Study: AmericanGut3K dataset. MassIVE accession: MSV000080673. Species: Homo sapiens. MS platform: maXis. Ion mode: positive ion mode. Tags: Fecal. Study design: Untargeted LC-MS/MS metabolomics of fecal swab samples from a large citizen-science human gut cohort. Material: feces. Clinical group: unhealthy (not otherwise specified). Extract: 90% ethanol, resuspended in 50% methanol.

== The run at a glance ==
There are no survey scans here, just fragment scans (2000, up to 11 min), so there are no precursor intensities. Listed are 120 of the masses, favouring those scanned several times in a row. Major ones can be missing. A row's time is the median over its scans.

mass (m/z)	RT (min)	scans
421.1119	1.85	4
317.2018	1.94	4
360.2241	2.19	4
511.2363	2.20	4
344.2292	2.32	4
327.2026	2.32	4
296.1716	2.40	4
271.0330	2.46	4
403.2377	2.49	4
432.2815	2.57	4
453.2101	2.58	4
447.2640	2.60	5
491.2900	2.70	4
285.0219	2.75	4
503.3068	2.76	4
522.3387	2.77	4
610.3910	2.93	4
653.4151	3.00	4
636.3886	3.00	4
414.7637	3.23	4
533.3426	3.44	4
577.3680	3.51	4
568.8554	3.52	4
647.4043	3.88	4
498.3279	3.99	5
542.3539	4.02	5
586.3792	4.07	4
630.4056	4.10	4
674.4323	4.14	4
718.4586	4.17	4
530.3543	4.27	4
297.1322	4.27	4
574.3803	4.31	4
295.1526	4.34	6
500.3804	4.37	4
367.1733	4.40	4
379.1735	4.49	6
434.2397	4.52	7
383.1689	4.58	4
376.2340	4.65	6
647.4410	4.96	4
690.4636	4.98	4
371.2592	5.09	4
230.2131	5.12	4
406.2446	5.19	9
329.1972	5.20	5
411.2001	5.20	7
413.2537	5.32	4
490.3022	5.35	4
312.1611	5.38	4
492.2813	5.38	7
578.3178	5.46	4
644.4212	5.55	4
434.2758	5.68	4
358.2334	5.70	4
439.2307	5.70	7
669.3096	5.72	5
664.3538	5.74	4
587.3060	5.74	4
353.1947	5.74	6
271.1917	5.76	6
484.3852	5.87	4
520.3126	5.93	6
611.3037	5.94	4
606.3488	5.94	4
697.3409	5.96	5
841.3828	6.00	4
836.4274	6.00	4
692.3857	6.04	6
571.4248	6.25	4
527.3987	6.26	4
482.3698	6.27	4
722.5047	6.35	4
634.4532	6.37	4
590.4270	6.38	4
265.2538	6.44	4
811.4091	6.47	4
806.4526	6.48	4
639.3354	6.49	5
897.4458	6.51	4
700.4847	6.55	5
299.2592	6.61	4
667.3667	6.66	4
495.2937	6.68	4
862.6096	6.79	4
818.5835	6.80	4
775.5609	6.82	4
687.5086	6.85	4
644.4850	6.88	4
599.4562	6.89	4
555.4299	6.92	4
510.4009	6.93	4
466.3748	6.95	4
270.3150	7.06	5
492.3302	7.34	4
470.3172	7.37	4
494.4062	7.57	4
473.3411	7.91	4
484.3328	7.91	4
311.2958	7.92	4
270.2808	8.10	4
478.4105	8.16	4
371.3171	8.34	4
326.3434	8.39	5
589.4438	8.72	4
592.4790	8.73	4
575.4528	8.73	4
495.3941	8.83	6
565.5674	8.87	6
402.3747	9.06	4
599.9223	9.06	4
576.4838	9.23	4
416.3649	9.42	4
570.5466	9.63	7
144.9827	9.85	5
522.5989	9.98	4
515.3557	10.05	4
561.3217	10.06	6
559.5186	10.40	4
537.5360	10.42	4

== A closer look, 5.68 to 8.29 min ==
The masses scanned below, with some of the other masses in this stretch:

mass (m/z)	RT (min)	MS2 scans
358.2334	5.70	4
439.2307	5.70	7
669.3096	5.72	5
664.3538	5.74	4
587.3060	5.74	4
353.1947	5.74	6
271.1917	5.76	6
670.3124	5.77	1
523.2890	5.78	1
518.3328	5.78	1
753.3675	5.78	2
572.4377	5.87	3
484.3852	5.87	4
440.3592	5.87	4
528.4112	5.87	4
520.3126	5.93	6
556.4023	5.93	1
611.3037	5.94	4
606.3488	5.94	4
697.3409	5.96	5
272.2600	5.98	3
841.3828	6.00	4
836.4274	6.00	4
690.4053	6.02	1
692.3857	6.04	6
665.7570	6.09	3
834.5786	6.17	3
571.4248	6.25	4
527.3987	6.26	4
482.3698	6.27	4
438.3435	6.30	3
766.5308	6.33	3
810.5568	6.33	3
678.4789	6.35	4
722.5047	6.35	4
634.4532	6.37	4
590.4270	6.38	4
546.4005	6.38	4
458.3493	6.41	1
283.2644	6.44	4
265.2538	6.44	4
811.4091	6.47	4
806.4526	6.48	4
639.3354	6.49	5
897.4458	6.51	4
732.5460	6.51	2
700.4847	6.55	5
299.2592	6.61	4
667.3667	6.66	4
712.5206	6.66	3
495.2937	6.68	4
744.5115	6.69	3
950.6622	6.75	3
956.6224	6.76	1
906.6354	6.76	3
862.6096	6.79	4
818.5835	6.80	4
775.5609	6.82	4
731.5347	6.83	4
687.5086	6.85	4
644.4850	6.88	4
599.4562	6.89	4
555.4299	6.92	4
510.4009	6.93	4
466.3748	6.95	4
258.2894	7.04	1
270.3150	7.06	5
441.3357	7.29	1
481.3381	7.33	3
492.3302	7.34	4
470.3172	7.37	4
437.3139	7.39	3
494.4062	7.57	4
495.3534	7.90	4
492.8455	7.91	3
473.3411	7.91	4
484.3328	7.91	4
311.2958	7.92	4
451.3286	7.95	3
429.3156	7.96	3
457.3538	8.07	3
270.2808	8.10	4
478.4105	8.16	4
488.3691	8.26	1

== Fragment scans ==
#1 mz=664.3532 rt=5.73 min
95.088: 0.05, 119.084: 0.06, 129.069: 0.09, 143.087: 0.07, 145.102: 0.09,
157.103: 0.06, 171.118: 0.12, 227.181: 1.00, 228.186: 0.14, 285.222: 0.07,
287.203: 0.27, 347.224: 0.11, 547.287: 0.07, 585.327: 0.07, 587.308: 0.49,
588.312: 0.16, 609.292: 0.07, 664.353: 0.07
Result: Best ion formula, uncertain: C31H54NO14+. This ion alone may not settle the call.

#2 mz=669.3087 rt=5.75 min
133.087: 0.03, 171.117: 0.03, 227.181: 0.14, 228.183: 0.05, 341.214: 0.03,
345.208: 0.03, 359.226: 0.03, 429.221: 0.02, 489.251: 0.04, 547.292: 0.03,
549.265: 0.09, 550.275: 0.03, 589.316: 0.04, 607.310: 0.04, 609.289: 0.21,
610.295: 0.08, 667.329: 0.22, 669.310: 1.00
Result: Best ion formula, uncertain: C31H50NaO14+. Estimated probability 0.71.
Peak formulas, by exact mass:
- m/z 669.310 precursor
- m/z 607.310 C30H48NaO11+ (loss of CH2O3)
- m/z 489.251 C20H41O13+ (loss of C11H9NaO)
- m/z 341.214 C15H33O8+
- m/z 171.117 C13H15+

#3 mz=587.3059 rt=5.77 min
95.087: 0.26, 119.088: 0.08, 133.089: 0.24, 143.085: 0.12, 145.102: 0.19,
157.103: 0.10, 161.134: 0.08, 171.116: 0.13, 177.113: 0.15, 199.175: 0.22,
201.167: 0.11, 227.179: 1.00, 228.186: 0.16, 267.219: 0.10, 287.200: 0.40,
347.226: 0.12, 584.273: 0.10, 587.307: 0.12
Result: Best ion formula, uncertain: C29H47O12+. This scan alone may not settle the call. Estimated probability 0.79.
Peak formulas, by exact mass:
- m/z 587.307 precursor
- m/z 287.200 C19H27O2+
- m/z 228.186 C17H24+•
- m/z 227.179 C17H23+
- m/z 171.116 C13H15+
- m/z 143.085 C11H11+

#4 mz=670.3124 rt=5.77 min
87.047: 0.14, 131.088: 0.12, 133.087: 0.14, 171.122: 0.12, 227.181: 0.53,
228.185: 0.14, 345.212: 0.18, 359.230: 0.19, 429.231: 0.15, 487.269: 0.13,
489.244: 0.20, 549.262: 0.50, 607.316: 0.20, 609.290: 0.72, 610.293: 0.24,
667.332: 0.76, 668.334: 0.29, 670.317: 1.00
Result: Best ion formula, uncertain: C31H50NaO14+. The selected precursor is its M+1 isotope peak.

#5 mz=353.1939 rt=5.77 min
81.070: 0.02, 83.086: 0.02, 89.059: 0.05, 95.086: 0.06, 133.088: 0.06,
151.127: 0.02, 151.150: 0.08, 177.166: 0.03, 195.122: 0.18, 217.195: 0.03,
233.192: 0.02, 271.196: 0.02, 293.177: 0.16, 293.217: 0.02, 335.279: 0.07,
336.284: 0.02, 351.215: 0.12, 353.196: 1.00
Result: By mass alone: 95.086 C7H11+, 89.059 C4H9O2+, 83.086 C6H11+, 81.070 C6H9+.

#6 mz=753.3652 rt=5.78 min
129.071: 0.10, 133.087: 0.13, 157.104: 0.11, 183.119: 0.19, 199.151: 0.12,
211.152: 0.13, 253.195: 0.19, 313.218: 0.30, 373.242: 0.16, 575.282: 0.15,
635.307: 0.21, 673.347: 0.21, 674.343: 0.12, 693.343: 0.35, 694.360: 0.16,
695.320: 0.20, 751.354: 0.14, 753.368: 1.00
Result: Best ion formula, uncertain: C36H58NaO15+. This scan alone may not settle the call.

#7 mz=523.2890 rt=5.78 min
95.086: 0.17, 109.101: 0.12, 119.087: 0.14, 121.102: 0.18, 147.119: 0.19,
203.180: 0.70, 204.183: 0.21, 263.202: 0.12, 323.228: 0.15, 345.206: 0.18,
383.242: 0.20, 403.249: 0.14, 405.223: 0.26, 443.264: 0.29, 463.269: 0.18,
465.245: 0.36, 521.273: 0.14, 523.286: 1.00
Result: Likely formula C26H44O9 ([M+Na]+, ion C26H44NaO9+). Estimated probability 0.83.
Peak formulas, by exact mass:
- m/z 523.286 precursor
- m/z 463.269 C26H39O7+
- m/z 443.264 C23H39O8+ (loss of C3H5NaO)
- m/z 405.223 C21H34NaO6+ (loss of C5H10O3)
- m/z 403.249 C24H35O5+
- m/z 263.202 C17H27O2+
- m/z 203.180 C15H23+
- m/z 109.101 C8H13+
- m/z 95.086 C7H11+

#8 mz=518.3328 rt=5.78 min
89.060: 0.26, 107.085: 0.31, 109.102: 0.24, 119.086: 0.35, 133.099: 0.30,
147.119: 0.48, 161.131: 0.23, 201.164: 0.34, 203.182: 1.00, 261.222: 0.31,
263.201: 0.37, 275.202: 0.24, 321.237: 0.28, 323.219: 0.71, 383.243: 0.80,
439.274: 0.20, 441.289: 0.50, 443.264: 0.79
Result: Comes out with scan 7, and together they fit one molecule, C26H44O9, as [M+Na]+ there and [M+NH4]+ here. The ion is then C26H48NO9+.
Peak formulas, by exact mass:
- m/z 443.264 C23H39O8+ (loss of C3H9NO)
- m/z 383.243 C21H35O6+ (loss of C5H13NO3)
- m/z 323.219 C19H31O4+ (loss of C7H17NO5)
- m/z 263.201 C17H27O2+
- m/z 261.222 C18H29O+
- m/z 201.164 C15H21+
- m/z 161.131 C12H17+
- m/z 119.086 C9H11+
- m/z 107.085 C8H11+
- m/z 89.060 C4H9O2+

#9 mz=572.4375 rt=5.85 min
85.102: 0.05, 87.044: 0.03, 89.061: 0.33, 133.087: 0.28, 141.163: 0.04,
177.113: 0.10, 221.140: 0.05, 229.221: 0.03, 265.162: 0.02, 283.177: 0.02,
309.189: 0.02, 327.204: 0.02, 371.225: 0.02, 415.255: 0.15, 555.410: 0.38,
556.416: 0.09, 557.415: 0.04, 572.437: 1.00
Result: Composition C28H62NO10+; not identified further. Estimated probability 0.99.
Peak formulas, by exact mass:
- m/z 572.437 precursor
- m/z 555.410 C28H59O10+ (loss of NH3)
- m/z 415.255 C18H39O10+ (loss of C10H23N)
- m/z 371.225 C16H35O9+
- m/z 309.189 C14H29O7+
- m/z 221.140 C13H19NO2+•
- m/z 141.163 C10H21+
- m/z 87.044 C4H7O2+

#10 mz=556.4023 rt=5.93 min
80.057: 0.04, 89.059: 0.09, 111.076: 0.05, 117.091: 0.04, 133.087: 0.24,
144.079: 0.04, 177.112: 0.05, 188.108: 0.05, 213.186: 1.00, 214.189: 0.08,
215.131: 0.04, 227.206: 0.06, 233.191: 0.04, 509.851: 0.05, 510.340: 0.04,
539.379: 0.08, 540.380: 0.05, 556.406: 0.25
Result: Likely formula C27H54O10 ([M+NH4]+, ion C27H58NO10+). Estimated probability 0.93.
Peak formulas, by exact mass:
- m/z 556.406 precursor
- m/z 539.379 C27H55O10+ (loss of NH3)
- m/z 213.186 C13H25O2+
- m/z 188.108 C12H14NO+
- m/z 89.059 C4H9O2+
Structure candidates for C27H54O10 [M+NH4]+, most likely first:
- CCCCCCCCCCC(=O)OCCOCCOCCOCCOCCOCCOCCOCCO (in silico) (0.18)
- other (0.82)

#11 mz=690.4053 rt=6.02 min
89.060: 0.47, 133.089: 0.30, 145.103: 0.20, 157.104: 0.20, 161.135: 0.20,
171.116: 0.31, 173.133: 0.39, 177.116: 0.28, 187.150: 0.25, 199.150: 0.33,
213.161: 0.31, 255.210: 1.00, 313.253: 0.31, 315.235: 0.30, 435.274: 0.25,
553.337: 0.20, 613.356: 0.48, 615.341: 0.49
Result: Best ion formula, uncertain: C34H60NO13+. Estimated probability 0.57.
Peak formulas, by exact mass:
- m/z 613.356 C32H53O11+ (loss of C2H7NO2)
- m/z 553.337 C30H49O9+ (loss of C4H11NO4)
- m/z 435.274 C25H39O6+
- m/z 313.253 C22H33O+
- m/z 255.210 C19H27+
- m/z 171.116 C13H15+
- m/z 89.060 C4H9O2+

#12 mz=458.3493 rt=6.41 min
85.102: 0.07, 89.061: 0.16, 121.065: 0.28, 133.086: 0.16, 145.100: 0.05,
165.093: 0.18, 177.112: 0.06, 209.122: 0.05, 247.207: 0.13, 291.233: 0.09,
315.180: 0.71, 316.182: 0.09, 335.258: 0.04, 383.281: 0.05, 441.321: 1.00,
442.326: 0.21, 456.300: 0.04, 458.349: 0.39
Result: Likely formula C25H44O6 ([M+NH4]+, ion C25H48NO6+). Estimated probability 0.96. Class: Benzene and substituted derivatives.
Peak formulas, by exact mass:
- m/z 458.349 precursor
- m/z 441.321 C25H45O6+ (loss of NH3)
- m/z 315.180 C16H27O6+ (loss of C9H21N)
- m/z 247.207 C17H27O+
- m/z 145.100 C11H13+
- m/z 121.065 C8H9O+
- m/z 85.102 C6H13+
Structure candidates for C25H44O6 [M+NH4]+, most likely first:
- CCCCCCC(C)(C)c1ccc(OCCOCCOCCOCCOCCO)cc1 (0.50)
- CCCCCCCCCc1ccc(OCCOCCOCCOCCOCCO)cc1 (0.06)
- CCC(C)CCC(CC)c1ccc(OCCOCCOCCOCCOCCO)cc1 (0.04)
- CCCCCC(C)(CC)c1ccc(OCCOCCOCCOCCOCCO)cc1 (0.04)
- other (0.36)

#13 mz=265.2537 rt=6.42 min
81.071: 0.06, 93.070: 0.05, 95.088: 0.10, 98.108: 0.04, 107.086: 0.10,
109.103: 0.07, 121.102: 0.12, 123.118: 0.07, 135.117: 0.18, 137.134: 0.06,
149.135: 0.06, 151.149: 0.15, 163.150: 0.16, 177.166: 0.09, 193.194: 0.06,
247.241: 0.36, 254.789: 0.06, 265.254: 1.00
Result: By mass alone: 135.117 C10H15+, 121.102 C9H13+, 107.086 C8H11+, 93.070 C7H9+.

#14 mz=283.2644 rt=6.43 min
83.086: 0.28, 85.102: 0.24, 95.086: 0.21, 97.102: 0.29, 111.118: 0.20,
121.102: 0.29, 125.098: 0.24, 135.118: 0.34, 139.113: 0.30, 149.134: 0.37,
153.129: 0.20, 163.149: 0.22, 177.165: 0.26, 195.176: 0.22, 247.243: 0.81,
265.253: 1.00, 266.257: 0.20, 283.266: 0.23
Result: Composition C18H35O2+; not identified further. This scan alone may not settle the call.

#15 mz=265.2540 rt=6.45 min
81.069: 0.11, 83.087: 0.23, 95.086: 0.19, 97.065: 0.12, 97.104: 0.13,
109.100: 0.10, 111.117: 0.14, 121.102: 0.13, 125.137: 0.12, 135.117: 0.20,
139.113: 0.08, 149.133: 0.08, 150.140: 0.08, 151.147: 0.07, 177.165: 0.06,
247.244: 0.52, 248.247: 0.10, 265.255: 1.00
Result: Precursor loses H2O to 247.244. By mass alone: 135.117 C10H15+, 121.102 C9H13+, 111.117 C8H15+, 97.065 C6H9O+, 95.086 C7H11+.

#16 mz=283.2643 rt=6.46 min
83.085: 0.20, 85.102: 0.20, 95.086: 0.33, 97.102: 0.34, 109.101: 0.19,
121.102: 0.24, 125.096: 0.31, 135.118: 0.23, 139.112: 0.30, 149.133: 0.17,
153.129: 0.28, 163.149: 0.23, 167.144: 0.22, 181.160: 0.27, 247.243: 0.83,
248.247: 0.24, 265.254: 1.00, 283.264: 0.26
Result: Composition C18H35O2+; not identified further. This scan alone may not settle the call.

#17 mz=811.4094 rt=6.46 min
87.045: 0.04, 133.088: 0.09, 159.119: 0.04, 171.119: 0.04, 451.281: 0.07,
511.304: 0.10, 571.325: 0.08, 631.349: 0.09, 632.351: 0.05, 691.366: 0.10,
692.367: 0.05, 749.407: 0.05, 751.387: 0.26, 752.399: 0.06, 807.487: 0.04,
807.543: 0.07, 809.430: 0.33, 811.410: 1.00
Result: Best ion formula, uncertain: C39H64NaO16+. This scan alone may not settle the call. Estimated probability 0.80.
Peak formulas, by exact mass:
- m/z 811.410 precursor
- m/z 752.399 C39H60O14+•
- m/z 751.387 C37H60NaO14+ (loss of C2H4O2)
- m/z 749.407 C38H62NaO13+ (loss of CH2O3)
- m/z 632.351 C33H53NaO10+•
- m/z 631.349 C28H55O15+ (loss of C11H9NaO)
- m/z 571.325 C31H48NaO8+
- m/z 511.304 C29H44NaO6+
- m/z 451.281 C27H40NaO4+

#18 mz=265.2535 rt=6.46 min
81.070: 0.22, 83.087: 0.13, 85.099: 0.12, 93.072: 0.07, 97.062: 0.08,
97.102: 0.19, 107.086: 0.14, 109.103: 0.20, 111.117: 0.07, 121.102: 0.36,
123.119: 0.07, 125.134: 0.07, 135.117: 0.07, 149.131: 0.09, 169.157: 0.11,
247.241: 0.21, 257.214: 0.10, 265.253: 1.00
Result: Composition C18H33O+; not identified further. This scan alone may not settle the call.

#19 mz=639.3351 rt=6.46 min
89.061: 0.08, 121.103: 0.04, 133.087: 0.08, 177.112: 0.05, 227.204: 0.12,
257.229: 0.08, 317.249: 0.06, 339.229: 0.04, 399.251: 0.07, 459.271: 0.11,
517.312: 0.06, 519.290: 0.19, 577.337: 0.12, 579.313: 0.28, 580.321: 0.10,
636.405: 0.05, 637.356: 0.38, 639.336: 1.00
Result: Best ion formula, uncertain: C31H52NaO12+. This scan alone may not settle the call. Estimated probability 0.79.
Peak formulas, by exact mass:
- m/z 639.336 precursor
- m/z 579.313 C29H48NaO10+ (loss of C2H4O2)
- m/z 577.337 C30H50NaO9+ (loss of CH2O3)
- m/z 519.290 C27H44NaO8+ (loss of C4H8O4)
- m/z 459.271 C25H40NaO6+ (loss of C6H12O6)
- m/z 399.251 C23H36NaO4+

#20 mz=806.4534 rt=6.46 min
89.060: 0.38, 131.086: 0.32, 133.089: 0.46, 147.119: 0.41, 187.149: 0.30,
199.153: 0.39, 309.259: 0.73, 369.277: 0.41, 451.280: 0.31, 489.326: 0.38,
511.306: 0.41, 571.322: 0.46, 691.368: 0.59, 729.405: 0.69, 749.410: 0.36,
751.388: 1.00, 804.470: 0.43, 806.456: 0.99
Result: Best ion formula, uncertain: C39H68NO16+. This scan alone may not settle the call.

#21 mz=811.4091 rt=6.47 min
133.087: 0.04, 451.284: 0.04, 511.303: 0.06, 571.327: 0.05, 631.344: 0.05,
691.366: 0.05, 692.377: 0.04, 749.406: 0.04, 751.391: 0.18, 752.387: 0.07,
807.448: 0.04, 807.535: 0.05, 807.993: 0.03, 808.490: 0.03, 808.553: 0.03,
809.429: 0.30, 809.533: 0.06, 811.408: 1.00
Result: Best ion formula, uncertain: C41H63O16+. This scan alone may not settle the call.

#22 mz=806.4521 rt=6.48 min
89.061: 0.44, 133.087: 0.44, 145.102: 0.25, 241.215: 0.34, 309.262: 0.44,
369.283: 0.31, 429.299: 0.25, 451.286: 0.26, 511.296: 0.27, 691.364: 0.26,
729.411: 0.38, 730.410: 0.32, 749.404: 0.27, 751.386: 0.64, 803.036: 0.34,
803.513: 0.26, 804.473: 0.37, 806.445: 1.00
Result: No annotation.

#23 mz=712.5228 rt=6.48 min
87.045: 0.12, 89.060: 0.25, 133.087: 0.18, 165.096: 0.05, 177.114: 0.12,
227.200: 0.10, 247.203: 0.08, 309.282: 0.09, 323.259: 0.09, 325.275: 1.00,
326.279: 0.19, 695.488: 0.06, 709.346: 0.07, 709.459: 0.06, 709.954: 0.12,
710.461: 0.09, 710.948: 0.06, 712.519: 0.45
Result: By mass alone: 89.060 C4H9O2+, 87.045 C4H7O2+.

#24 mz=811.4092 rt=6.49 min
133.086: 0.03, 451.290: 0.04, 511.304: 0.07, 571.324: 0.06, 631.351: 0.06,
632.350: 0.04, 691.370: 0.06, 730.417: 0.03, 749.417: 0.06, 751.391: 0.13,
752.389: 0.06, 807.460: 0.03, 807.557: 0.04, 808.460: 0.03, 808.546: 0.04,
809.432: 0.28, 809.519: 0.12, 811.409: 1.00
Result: Best ion formula, uncertain: C39H64NaO16+. This scan alone may not settle the call.

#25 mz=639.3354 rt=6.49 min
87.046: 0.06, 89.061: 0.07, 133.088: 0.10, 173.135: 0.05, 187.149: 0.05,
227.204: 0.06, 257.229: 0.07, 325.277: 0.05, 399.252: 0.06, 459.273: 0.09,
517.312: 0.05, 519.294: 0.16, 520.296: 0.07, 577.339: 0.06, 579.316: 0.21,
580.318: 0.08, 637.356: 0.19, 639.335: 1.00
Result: Best ion formula, uncertain: C31H52NaO12+. This scan alone may not settle the call.

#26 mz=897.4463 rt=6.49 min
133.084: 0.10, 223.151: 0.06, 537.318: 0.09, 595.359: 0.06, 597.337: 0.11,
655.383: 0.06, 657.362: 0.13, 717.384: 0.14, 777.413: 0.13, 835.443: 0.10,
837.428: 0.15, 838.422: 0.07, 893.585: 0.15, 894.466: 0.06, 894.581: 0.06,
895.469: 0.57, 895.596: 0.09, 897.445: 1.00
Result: Best ion formula, uncertain: C43H70NaO18+. This scan alone may not settle the call.

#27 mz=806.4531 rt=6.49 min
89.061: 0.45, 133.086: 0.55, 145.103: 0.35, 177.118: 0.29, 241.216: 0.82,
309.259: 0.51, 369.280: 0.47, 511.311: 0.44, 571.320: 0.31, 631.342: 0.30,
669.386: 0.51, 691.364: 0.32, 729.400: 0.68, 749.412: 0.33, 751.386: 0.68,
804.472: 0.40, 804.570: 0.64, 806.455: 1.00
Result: Best ion formula, uncertain: C39H68NO16+. This scan alone may not settle the call. Estimated probability 0.78.
Peak formulas, by exact mass:
- m/z 806.455 precursor
- m/z 729.400 C37H61O14+ (loss of C2H7NO2)
- m/z 691.364 C37H55O12+
- m/z 511.311 C24H47O11+
- m/z 369.280 C25H37O2+
- m/z 241.216 C15H29O2+

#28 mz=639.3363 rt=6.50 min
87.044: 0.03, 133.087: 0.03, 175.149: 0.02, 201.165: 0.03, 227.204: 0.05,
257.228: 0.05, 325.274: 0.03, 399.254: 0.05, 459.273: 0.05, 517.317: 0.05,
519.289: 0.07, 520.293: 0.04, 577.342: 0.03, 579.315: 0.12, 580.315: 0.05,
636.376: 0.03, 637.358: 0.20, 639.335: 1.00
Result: Best ion formula, uncertain: C31H52NaO12+. This scan alone may not settle the call.

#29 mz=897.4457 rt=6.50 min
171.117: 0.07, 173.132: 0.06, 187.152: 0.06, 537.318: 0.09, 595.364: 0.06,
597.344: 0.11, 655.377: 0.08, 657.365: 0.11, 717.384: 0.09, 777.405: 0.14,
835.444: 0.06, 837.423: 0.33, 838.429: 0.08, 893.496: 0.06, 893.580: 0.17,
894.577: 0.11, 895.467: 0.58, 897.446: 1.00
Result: Best ion formula, uncertain: C43H70NaO18+. This ion alone may not settle the call. Estimated probability 0.71.
Peak formulas, by exact mass:
- m/z 897.446 precursor
- m/z 837.423 C41H66NaO16+ (loss of C2H4O2)
- m/z 835.444 C42H68NaO15+ (loss of CH2O3)
- m/z 655.377 C36H56NaO9+
- m/z 537.318 C31H46NaO6+
- m/z 173.132 C13H17+
- m/z 171.117 C13H15+

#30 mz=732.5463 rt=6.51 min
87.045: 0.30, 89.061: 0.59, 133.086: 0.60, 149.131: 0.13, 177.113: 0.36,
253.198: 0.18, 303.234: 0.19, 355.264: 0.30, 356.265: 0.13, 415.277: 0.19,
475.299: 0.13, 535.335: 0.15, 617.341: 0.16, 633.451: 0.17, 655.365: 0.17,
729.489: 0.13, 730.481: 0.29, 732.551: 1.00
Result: By mass alone: 149.131 C11H17+, 87.045 C4H7O2+.

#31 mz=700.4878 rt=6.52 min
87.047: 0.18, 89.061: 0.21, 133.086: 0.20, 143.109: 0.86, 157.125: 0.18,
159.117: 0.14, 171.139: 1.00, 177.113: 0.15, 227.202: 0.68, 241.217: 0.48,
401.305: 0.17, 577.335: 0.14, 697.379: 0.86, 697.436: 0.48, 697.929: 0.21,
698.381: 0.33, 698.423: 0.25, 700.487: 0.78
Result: Best ion formula, uncertain: C34H70NO13+. This scan alone may not settle the call. Much of the strong signal is not assigned to this ion.

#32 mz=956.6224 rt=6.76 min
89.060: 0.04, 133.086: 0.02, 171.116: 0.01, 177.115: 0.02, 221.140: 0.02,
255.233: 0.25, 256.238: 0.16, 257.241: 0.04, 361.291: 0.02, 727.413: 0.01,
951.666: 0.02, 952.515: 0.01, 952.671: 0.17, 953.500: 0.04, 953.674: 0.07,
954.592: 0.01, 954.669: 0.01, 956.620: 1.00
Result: By mass alone: 171.116 C13H15+, 89.060 C4H9O2+.

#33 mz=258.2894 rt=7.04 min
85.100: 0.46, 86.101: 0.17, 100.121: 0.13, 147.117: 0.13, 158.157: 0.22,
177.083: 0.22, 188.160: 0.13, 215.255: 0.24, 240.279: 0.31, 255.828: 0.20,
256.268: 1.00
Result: Precursor loses H2O to 240.279.

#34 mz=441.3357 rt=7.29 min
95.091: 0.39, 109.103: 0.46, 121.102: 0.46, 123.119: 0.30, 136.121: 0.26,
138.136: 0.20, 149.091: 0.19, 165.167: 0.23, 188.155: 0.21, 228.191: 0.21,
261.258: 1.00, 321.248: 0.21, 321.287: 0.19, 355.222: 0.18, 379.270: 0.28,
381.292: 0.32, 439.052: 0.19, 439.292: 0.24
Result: Best ion formula, uncertain: C29H45O3+.

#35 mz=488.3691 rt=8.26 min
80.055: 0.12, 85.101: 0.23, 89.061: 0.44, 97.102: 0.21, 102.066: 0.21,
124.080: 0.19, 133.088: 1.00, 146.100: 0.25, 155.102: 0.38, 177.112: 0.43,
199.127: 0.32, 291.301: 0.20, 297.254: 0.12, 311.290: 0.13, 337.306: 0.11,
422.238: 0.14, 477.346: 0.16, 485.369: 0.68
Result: By mass alone: 102.066 C3H8N3O+, 89.061 C4H9O2+, 85.101 C6H13+.

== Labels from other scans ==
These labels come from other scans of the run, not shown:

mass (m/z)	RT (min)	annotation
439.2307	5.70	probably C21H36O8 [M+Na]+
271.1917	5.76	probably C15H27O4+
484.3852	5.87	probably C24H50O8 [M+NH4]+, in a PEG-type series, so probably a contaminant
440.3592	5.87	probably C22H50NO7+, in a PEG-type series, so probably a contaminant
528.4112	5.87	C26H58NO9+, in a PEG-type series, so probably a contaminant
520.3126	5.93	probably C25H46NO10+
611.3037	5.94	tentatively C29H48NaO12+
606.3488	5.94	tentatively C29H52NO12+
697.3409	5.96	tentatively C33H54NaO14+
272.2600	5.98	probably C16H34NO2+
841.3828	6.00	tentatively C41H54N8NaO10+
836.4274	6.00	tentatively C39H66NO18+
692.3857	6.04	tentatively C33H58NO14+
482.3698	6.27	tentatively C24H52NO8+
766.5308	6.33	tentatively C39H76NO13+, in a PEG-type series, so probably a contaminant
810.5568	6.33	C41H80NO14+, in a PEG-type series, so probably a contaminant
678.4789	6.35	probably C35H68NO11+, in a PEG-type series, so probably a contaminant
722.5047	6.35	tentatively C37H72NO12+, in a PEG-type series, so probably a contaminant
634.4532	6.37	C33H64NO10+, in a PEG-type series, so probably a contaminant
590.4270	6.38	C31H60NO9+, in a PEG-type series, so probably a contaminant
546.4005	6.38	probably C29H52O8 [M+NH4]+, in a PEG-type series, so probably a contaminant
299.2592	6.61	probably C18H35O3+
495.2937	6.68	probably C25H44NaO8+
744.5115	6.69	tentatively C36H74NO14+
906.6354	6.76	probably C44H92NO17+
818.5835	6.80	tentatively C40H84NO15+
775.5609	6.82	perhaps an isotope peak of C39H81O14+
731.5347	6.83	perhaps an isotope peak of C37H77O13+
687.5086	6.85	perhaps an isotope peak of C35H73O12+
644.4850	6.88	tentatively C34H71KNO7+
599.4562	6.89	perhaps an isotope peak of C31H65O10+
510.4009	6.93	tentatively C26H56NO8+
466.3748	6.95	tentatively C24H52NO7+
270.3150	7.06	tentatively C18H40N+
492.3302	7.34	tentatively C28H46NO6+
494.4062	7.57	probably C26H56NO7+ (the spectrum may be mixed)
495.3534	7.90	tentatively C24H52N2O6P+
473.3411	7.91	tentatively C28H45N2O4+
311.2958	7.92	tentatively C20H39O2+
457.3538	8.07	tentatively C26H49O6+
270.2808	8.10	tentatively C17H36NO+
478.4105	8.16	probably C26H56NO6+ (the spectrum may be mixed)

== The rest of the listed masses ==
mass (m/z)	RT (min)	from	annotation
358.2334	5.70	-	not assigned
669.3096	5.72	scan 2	tentatively C31H50NaO14+
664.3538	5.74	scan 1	tentatively C31H54NO14+
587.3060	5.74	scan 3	tentatively C29H47O12+
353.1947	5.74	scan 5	not assigned
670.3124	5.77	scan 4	perhaps an isotope peak of C31H50NaO14+
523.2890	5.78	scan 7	probably C26H44O9 [M+Na]+
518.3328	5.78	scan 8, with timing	probably [M+NH4]+ of the molecule that gives 523.2890 (C26H44O9)
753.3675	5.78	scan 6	tentatively C36H58NaO15+
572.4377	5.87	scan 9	C28H62NO10+, in a PEG-type series, so probably a contaminant
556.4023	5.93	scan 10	probably C27H54O10 [M+NH4]+
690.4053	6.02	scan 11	tentatively C34H60NO13+
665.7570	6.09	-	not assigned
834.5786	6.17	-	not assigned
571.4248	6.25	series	probably a PEG-type polymer or detergent, in a series 44.026 Da apart in neutral mass
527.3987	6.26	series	probably a PEG-type polymer or detergent, in a series 44.026 Da apart in neutral mass
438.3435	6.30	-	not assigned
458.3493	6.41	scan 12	probably C25H44O6 [M+NH4]+, in a PEG-type series, so probably a contaminant
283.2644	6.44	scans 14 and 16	probably C18H35O2+
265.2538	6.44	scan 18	probably C18H33O+
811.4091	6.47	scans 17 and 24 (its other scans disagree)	tentatively C39H64NaO16+
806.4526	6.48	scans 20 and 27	tentatively C39H68NO16+
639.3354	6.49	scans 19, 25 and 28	tentatively C31H52NaO12+
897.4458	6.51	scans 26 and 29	tentatively C43H70NaO18+
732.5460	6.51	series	probably a PEG-type polymer or detergent, in a series 44.026 Da apart in neutral mass
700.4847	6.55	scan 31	tentatively C34H70NO13+ (the spectrum may be mixed)
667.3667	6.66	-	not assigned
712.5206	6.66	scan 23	not assigned
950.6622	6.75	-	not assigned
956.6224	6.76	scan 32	not assigned
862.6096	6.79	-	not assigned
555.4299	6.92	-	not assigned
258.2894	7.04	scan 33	not assigned
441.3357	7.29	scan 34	tentatively C29H45O3+
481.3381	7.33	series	probably a PEG-type polymer or detergent, in a series 44.026 Da apart in neutral mass
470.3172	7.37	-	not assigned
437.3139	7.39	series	probably a PEG-type polymer or detergent, in a series 44.026 Da apart in neutral mass
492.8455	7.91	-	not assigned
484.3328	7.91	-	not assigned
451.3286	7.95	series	probably a PEG-type polymer or detergent, in a series 44.026 Da apart in neutral mass
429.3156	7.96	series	probably a PEG-type polymer or detergent, in a series 44.026 Da apart in neutral mass
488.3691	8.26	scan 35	not assigned

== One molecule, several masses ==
- At 5.78 min, 2 masses probably come from one molecule, C26H44O9: 523.2890 [M+Na]+ and 518.3328 [M+NH4]+.